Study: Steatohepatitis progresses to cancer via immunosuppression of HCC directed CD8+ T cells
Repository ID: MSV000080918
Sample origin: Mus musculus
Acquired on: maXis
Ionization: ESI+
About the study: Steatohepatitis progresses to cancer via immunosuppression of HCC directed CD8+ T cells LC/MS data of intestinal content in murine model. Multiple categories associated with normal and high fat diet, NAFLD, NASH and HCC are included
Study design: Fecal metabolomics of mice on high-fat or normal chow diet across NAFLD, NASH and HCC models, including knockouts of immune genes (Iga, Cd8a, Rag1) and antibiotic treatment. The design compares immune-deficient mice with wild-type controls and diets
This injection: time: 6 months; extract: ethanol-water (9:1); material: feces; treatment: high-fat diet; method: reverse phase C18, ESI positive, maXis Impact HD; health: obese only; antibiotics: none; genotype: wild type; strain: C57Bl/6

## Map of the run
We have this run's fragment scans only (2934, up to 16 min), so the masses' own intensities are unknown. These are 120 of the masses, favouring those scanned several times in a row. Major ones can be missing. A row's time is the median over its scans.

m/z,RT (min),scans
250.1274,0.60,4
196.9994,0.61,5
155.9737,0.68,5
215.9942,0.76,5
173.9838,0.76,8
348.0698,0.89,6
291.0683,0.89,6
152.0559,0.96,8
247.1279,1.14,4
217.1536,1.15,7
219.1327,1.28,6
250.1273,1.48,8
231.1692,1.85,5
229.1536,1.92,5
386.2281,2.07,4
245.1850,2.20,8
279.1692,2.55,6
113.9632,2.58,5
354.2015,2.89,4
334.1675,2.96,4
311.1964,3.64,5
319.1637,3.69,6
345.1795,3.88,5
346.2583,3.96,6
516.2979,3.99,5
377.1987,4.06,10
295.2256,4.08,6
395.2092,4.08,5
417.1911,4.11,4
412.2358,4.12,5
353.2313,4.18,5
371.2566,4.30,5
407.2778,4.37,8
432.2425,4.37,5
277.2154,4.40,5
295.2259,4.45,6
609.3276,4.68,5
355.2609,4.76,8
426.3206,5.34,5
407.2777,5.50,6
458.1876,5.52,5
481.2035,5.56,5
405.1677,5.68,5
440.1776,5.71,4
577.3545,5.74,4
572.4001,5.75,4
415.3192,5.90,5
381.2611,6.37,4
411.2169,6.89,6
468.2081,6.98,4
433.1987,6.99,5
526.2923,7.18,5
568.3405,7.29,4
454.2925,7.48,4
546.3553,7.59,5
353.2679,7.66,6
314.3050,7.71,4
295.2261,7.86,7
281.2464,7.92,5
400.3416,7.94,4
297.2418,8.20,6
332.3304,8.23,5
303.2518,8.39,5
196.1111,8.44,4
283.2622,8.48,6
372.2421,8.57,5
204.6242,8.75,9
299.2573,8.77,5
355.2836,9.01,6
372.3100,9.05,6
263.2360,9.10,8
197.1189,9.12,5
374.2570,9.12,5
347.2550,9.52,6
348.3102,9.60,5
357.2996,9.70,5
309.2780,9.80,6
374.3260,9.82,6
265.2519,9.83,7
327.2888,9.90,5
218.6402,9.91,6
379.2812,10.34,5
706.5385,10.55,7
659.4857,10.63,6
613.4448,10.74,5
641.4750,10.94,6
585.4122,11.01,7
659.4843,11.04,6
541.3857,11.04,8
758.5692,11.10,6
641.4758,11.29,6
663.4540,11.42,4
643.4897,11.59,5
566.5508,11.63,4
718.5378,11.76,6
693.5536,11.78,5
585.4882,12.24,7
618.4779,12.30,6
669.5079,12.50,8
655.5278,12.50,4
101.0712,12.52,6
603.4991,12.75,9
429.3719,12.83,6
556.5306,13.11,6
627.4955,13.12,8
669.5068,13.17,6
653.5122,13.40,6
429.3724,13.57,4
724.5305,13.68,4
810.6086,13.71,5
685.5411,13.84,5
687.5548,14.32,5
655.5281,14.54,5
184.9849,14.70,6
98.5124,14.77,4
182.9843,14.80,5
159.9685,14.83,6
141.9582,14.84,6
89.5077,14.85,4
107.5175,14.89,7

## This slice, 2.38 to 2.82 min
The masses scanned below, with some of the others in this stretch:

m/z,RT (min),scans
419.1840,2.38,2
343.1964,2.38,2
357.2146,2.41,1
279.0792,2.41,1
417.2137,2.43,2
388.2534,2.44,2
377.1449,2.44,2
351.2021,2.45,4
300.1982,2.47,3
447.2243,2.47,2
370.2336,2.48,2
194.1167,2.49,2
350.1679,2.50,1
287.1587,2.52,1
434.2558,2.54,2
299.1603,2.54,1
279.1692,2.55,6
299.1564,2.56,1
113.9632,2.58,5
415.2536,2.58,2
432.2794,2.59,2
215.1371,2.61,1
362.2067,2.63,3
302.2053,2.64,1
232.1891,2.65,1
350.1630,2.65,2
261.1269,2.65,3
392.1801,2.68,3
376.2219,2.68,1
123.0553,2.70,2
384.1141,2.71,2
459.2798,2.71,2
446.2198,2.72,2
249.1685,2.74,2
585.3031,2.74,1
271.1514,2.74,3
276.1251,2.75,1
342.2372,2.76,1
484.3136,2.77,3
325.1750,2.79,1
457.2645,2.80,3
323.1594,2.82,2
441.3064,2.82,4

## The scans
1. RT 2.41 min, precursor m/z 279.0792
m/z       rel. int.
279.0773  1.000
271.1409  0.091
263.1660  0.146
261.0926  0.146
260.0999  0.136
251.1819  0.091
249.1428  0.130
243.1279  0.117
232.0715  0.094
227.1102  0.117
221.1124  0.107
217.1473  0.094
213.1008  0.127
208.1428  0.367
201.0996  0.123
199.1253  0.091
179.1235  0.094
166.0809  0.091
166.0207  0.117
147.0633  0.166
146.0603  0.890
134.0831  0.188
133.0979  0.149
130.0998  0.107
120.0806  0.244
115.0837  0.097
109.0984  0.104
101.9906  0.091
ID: Tentative composition C13H15N2O3S+.

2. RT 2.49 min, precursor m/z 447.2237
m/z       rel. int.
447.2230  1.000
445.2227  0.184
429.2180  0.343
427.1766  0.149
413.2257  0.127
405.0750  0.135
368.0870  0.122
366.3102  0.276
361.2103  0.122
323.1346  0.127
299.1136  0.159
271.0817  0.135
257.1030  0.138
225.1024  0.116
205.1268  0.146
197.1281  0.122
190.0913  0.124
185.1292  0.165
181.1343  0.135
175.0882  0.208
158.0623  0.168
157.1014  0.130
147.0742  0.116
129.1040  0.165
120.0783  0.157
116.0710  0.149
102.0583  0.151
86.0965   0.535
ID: Small ions: 157.1014 C12H13+, 116.0710 C5H10NO2+, 86.0965 C5H12N+. Possible markers: 86.0965 (leucine or isoleucine immonium). Formula: undetermined. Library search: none.

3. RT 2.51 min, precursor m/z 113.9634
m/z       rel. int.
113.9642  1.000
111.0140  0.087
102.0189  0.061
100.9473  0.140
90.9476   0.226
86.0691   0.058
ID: Probably not a sample metabolite as such: iron adduct ion, FeC2H4NO+. This scan alone may not settle the call. (p = 0.94)

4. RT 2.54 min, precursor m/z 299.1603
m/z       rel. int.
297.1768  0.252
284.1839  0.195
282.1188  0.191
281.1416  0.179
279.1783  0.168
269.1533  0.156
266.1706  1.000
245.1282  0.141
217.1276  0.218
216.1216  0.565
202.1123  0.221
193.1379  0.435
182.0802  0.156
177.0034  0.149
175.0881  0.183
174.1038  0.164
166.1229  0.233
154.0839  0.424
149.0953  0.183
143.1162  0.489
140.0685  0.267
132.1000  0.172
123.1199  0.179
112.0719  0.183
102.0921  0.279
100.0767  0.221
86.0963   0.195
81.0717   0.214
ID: Mass differences fit 3 H2O to 245.1282. Small ions: 166.1229 C10H16NO+, 86.0963 C5H12N+. Possible markers: 86.0963 (leucine or isoleucine immonium). Formula: undetermined. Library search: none.

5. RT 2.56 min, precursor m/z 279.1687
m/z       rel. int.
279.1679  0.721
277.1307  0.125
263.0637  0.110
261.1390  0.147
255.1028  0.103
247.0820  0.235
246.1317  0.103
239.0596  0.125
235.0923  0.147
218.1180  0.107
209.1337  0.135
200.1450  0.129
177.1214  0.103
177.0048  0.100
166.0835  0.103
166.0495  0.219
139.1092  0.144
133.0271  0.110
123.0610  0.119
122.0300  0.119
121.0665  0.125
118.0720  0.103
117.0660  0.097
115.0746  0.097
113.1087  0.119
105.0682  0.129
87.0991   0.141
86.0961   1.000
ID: Ion formula C15H23N2O3+; adduct and structure open. This scan alone may not settle the call.

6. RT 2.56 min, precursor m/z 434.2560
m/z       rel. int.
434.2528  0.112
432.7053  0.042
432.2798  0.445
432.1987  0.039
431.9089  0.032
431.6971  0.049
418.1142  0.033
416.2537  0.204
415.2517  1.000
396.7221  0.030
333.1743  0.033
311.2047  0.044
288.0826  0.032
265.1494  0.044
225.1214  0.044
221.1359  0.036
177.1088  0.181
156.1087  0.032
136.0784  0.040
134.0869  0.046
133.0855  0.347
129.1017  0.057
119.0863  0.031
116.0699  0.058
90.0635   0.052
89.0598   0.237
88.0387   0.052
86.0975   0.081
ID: Small ions: 116.0699 C5H10NO2+, 89.0598 C4H9O2+, 88.0387 C3H6NO2+. Possible markers: 89.0598 (polyethylene glycol unit). Formula: undetermined. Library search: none.

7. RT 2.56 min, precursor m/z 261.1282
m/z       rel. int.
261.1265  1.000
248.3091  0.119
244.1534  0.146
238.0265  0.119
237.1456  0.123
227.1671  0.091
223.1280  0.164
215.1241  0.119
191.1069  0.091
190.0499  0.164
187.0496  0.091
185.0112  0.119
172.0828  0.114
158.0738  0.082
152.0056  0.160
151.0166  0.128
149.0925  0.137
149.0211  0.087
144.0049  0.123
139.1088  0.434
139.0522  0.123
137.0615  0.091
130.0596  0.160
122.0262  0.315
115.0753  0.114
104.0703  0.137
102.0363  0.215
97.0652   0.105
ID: Small ions: 115.0753 C6H11O2+, 104.0703 C4H10NO2+, 97.0652 C6H9O+. Formula: undetermined. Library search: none.

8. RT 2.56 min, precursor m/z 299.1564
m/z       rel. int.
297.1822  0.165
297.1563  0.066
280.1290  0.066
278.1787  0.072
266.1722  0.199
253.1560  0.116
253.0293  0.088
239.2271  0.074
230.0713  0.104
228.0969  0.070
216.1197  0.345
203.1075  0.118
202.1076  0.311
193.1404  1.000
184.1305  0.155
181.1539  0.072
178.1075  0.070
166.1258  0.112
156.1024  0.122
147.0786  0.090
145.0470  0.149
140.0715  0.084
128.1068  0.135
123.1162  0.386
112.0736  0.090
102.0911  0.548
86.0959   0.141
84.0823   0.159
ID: Small ions: 128.1068 C7H14NO+, 102.0911 C5H12NO+, 86.0959 C5H12N+. Formula: undetermined. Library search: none.

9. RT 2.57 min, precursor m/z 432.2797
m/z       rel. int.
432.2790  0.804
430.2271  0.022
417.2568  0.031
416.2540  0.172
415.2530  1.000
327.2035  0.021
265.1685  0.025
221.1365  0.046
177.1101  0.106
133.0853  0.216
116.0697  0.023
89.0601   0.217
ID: [M+NH4]+ of C18H38O10, probably Nonaethylene glycol, OCCOCCOCCOCCOCCOCCOCCOCCOCCO. (p = 0.87). Class: Organooxygen compounds.
Possible structures for C18H38O10 [M+NH4]+ (probability):
Nonaethylene glycol, OCCOCCOCCOCCOCCOCCOCCOCCOCCO, p=0.87
not listed, p=0.13
Peak formulas, by exact mass:
432.2790 precursor
415.2530 C18H39O10+ loss of NH3
133.0853 C6H13O3+ (piece *CCOCCOCCO)
89.0601 C4H9O2+ (piece *CCOCCO)

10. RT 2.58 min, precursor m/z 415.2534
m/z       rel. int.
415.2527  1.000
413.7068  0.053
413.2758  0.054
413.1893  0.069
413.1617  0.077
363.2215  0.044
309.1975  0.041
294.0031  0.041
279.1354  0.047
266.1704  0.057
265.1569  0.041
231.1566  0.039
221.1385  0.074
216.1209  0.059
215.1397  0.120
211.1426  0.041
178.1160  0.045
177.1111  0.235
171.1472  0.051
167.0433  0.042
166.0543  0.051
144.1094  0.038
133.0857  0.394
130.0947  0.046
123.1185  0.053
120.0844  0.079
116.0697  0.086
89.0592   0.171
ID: Appears at about the same time as scan 9, and together they fit one molecule, C18H38O10, as [M+NH4]+ there and [M+H]+ here. [M+H]+ of C18H38O10; best candidate, uncertain: Nonaethylene glycol, OCCOCCOCCOCCOCCOCCOCCOCCOCCO.

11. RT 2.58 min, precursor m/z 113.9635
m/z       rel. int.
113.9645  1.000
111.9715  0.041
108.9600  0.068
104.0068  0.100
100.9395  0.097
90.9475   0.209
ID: Likely inorganic or metal-containing ion. (p = 0.65)

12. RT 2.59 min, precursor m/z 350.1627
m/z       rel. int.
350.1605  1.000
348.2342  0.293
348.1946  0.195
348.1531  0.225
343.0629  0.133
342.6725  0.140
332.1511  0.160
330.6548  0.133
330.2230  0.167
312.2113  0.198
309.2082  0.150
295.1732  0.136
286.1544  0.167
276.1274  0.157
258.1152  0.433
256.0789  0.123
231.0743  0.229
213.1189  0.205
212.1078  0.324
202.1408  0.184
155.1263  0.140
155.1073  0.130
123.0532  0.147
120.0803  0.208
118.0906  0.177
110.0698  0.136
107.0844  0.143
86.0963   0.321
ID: Mass differences fit H2O to 332.1511. Small ions: 120.0803 C8H10N+, 107.0844 C8H11+, 86.0963 C5H12N+. Possible markers: 120.0803 (phenylalanine immonium), 86.0963 (leucine or isoleucine immonium). Formula: undetermined. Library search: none.

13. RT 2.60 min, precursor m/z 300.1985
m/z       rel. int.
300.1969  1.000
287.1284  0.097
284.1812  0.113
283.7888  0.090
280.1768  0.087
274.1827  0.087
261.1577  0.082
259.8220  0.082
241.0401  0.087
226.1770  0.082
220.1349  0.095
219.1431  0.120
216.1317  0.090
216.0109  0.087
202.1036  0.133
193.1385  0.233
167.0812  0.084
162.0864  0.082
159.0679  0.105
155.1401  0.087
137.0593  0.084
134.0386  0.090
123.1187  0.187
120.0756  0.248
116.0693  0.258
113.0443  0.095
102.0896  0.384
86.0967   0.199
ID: Small ions: 86.0967 C5H12N+. Possible markers: 86.0967 (leucine or isoleucine immonium). Formula: undetermined. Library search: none.

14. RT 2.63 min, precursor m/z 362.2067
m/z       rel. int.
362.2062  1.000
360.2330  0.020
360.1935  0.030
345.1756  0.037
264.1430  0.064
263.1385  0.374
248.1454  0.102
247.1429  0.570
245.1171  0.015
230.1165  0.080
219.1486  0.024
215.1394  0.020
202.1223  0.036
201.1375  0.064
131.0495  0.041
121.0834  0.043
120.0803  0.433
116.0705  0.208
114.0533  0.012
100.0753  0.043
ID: [M+H]+ of C19H27N3O4; a weak lead is Val-Phe-Pro, CC(C)C(N)C(=O)NC(Cc1ccccc1)C(=O)N1CCCC1C(=O)O or something close to it. (p = 0.52).
Peak formulas, by exact mass:
362.2062 precursor
263.1385 C14H19N2O3+ loss of C5H9NO
247.1429 C14H19N2O2+
230.1165 C14H16NO2+
219.1486 C13H19N2O+
202.1223 C13H16NO+
201.1375 C13H17N2+
131.0495 C9H7O+
120.0803 C8H10N+
116.0705 C5H10NO2+
100.0753 C5H10NO+

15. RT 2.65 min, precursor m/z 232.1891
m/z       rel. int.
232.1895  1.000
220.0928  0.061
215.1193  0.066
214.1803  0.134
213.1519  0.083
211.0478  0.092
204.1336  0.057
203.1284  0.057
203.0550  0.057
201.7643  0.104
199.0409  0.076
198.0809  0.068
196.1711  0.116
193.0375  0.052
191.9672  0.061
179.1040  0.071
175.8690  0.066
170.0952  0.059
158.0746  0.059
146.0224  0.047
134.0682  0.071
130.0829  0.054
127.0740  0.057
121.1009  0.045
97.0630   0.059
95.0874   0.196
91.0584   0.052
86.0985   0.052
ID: Formula: undetermined. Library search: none.

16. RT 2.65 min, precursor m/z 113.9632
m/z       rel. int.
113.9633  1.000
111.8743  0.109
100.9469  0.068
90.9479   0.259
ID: Probably not a sample metabolite as such: iron adduct ion, FeC2H4NO+. This scan alone may not settle the call. (p = 0.94)

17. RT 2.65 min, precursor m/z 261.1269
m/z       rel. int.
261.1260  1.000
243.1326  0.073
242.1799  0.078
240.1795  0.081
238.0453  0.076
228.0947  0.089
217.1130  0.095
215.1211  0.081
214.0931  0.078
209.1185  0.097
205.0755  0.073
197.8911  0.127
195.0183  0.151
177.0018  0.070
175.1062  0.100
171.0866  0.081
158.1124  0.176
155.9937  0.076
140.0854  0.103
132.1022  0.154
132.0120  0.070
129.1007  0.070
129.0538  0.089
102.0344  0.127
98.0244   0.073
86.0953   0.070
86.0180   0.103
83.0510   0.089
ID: Tentative composition C11H21N2O3S+. This scan alone may not settle the call.

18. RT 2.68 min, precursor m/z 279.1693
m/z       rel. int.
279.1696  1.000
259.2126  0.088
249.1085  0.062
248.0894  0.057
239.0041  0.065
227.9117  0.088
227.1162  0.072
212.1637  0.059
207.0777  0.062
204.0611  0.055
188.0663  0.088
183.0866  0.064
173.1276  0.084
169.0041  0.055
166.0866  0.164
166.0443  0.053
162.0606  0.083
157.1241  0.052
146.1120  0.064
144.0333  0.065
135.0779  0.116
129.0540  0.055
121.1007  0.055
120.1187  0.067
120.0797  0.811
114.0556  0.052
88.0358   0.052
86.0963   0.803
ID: C15H23N2O3+; most likely C15H22N2O3 as [M+H]+. No structure assigned. (p = 0.84).
Possible structures for C15H22N2O3 [M+H]+ (probability):
H-Leu-Phe-OH, CC(C)CC(N)C(=O)NC(Cc1ccccc1)C(=O)O, p=0.22
2-(2-aminohexanoylamino)-3-phenylpropanoic acid, CCCCC(N)C(=O)NC(Cc1ccccc1)C(=O)O, p=0.04
not listed, p=0.74
Peak formulas, by exact mass:
279.1696 precursor
227.1162 C14H15N2O+
212.1637 C12H22NO2+ loss of C3HNO
173.1276 C8H17N2O2+
166.0866 C9H12NO2+
129.0540 C6H9O3+
121.1007 C9H13+
120.0797 C8H10N+
114.0556 C5H8NO2+
86.0963 C5H12N+

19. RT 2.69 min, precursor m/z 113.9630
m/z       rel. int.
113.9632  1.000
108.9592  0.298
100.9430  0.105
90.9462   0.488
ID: Probably not a sample metabolite as such: iron adduct ion, FeC2H4NO+. This scan alone may not settle the call. (p = 0.94)

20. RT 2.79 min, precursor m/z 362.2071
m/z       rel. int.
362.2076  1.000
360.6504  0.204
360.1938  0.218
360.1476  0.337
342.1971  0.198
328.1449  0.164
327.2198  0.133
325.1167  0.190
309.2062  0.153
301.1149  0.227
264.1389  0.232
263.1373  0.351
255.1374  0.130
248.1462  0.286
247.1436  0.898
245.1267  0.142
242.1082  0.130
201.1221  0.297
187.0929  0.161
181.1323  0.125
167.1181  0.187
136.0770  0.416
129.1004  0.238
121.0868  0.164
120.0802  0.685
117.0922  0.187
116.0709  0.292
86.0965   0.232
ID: Tentative composition C19H28N3O4+.

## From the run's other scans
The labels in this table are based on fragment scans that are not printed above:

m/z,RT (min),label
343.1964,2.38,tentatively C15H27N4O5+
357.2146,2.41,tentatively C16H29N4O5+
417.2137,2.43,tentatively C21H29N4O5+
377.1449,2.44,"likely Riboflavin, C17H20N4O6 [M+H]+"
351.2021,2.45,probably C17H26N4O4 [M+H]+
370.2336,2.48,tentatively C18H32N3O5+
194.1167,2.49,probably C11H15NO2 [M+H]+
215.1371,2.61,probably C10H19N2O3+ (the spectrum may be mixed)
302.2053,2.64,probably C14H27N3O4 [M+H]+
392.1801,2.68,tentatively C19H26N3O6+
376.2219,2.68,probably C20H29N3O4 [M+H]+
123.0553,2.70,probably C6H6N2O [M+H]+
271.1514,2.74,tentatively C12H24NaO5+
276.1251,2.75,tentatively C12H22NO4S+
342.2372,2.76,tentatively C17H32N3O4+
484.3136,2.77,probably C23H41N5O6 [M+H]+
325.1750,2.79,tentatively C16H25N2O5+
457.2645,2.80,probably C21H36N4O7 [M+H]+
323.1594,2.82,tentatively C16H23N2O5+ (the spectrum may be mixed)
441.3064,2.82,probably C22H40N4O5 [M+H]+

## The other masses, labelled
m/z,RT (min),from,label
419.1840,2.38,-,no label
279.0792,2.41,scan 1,tentatively C13H15N2O3S+
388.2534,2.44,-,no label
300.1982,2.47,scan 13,no label
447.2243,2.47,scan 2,no label
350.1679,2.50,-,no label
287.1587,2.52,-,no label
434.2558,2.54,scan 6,no label
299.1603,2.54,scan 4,no label
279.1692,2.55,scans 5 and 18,probably C15H22N2O3 [M+H]+
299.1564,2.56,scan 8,no label
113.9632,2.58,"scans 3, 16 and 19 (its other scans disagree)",probably an iron adduct ion
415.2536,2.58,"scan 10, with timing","probably [M+H]+ of the molecule that gives 432.2794 (likely Nonaethylene glycol), usually a lab contaminant"
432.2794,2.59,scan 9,"likely Nonaethylene glycol, C18H38O10 [M+NH4]+, usually a lab contaminant"
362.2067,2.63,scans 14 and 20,"tentatively Val-Phe-Pro or an isomer, C19H27N3O4 [M+H]+"
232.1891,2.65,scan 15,no label
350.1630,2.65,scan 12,no label
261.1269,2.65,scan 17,tentatively C11H21N2O3S+
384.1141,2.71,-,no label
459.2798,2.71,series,"likely a PEG-type polymer or detergent, one of a series with steps of C2H4O"
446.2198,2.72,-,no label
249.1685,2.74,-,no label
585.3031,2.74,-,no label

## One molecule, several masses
- At 2.59 min, 2 masses probably come from one molecule, likely Nonaethylene glycol (C18H38O10), usually a lab contaminant: 432.2794 [M+NH4]+ and 415.2536 [M+H]+.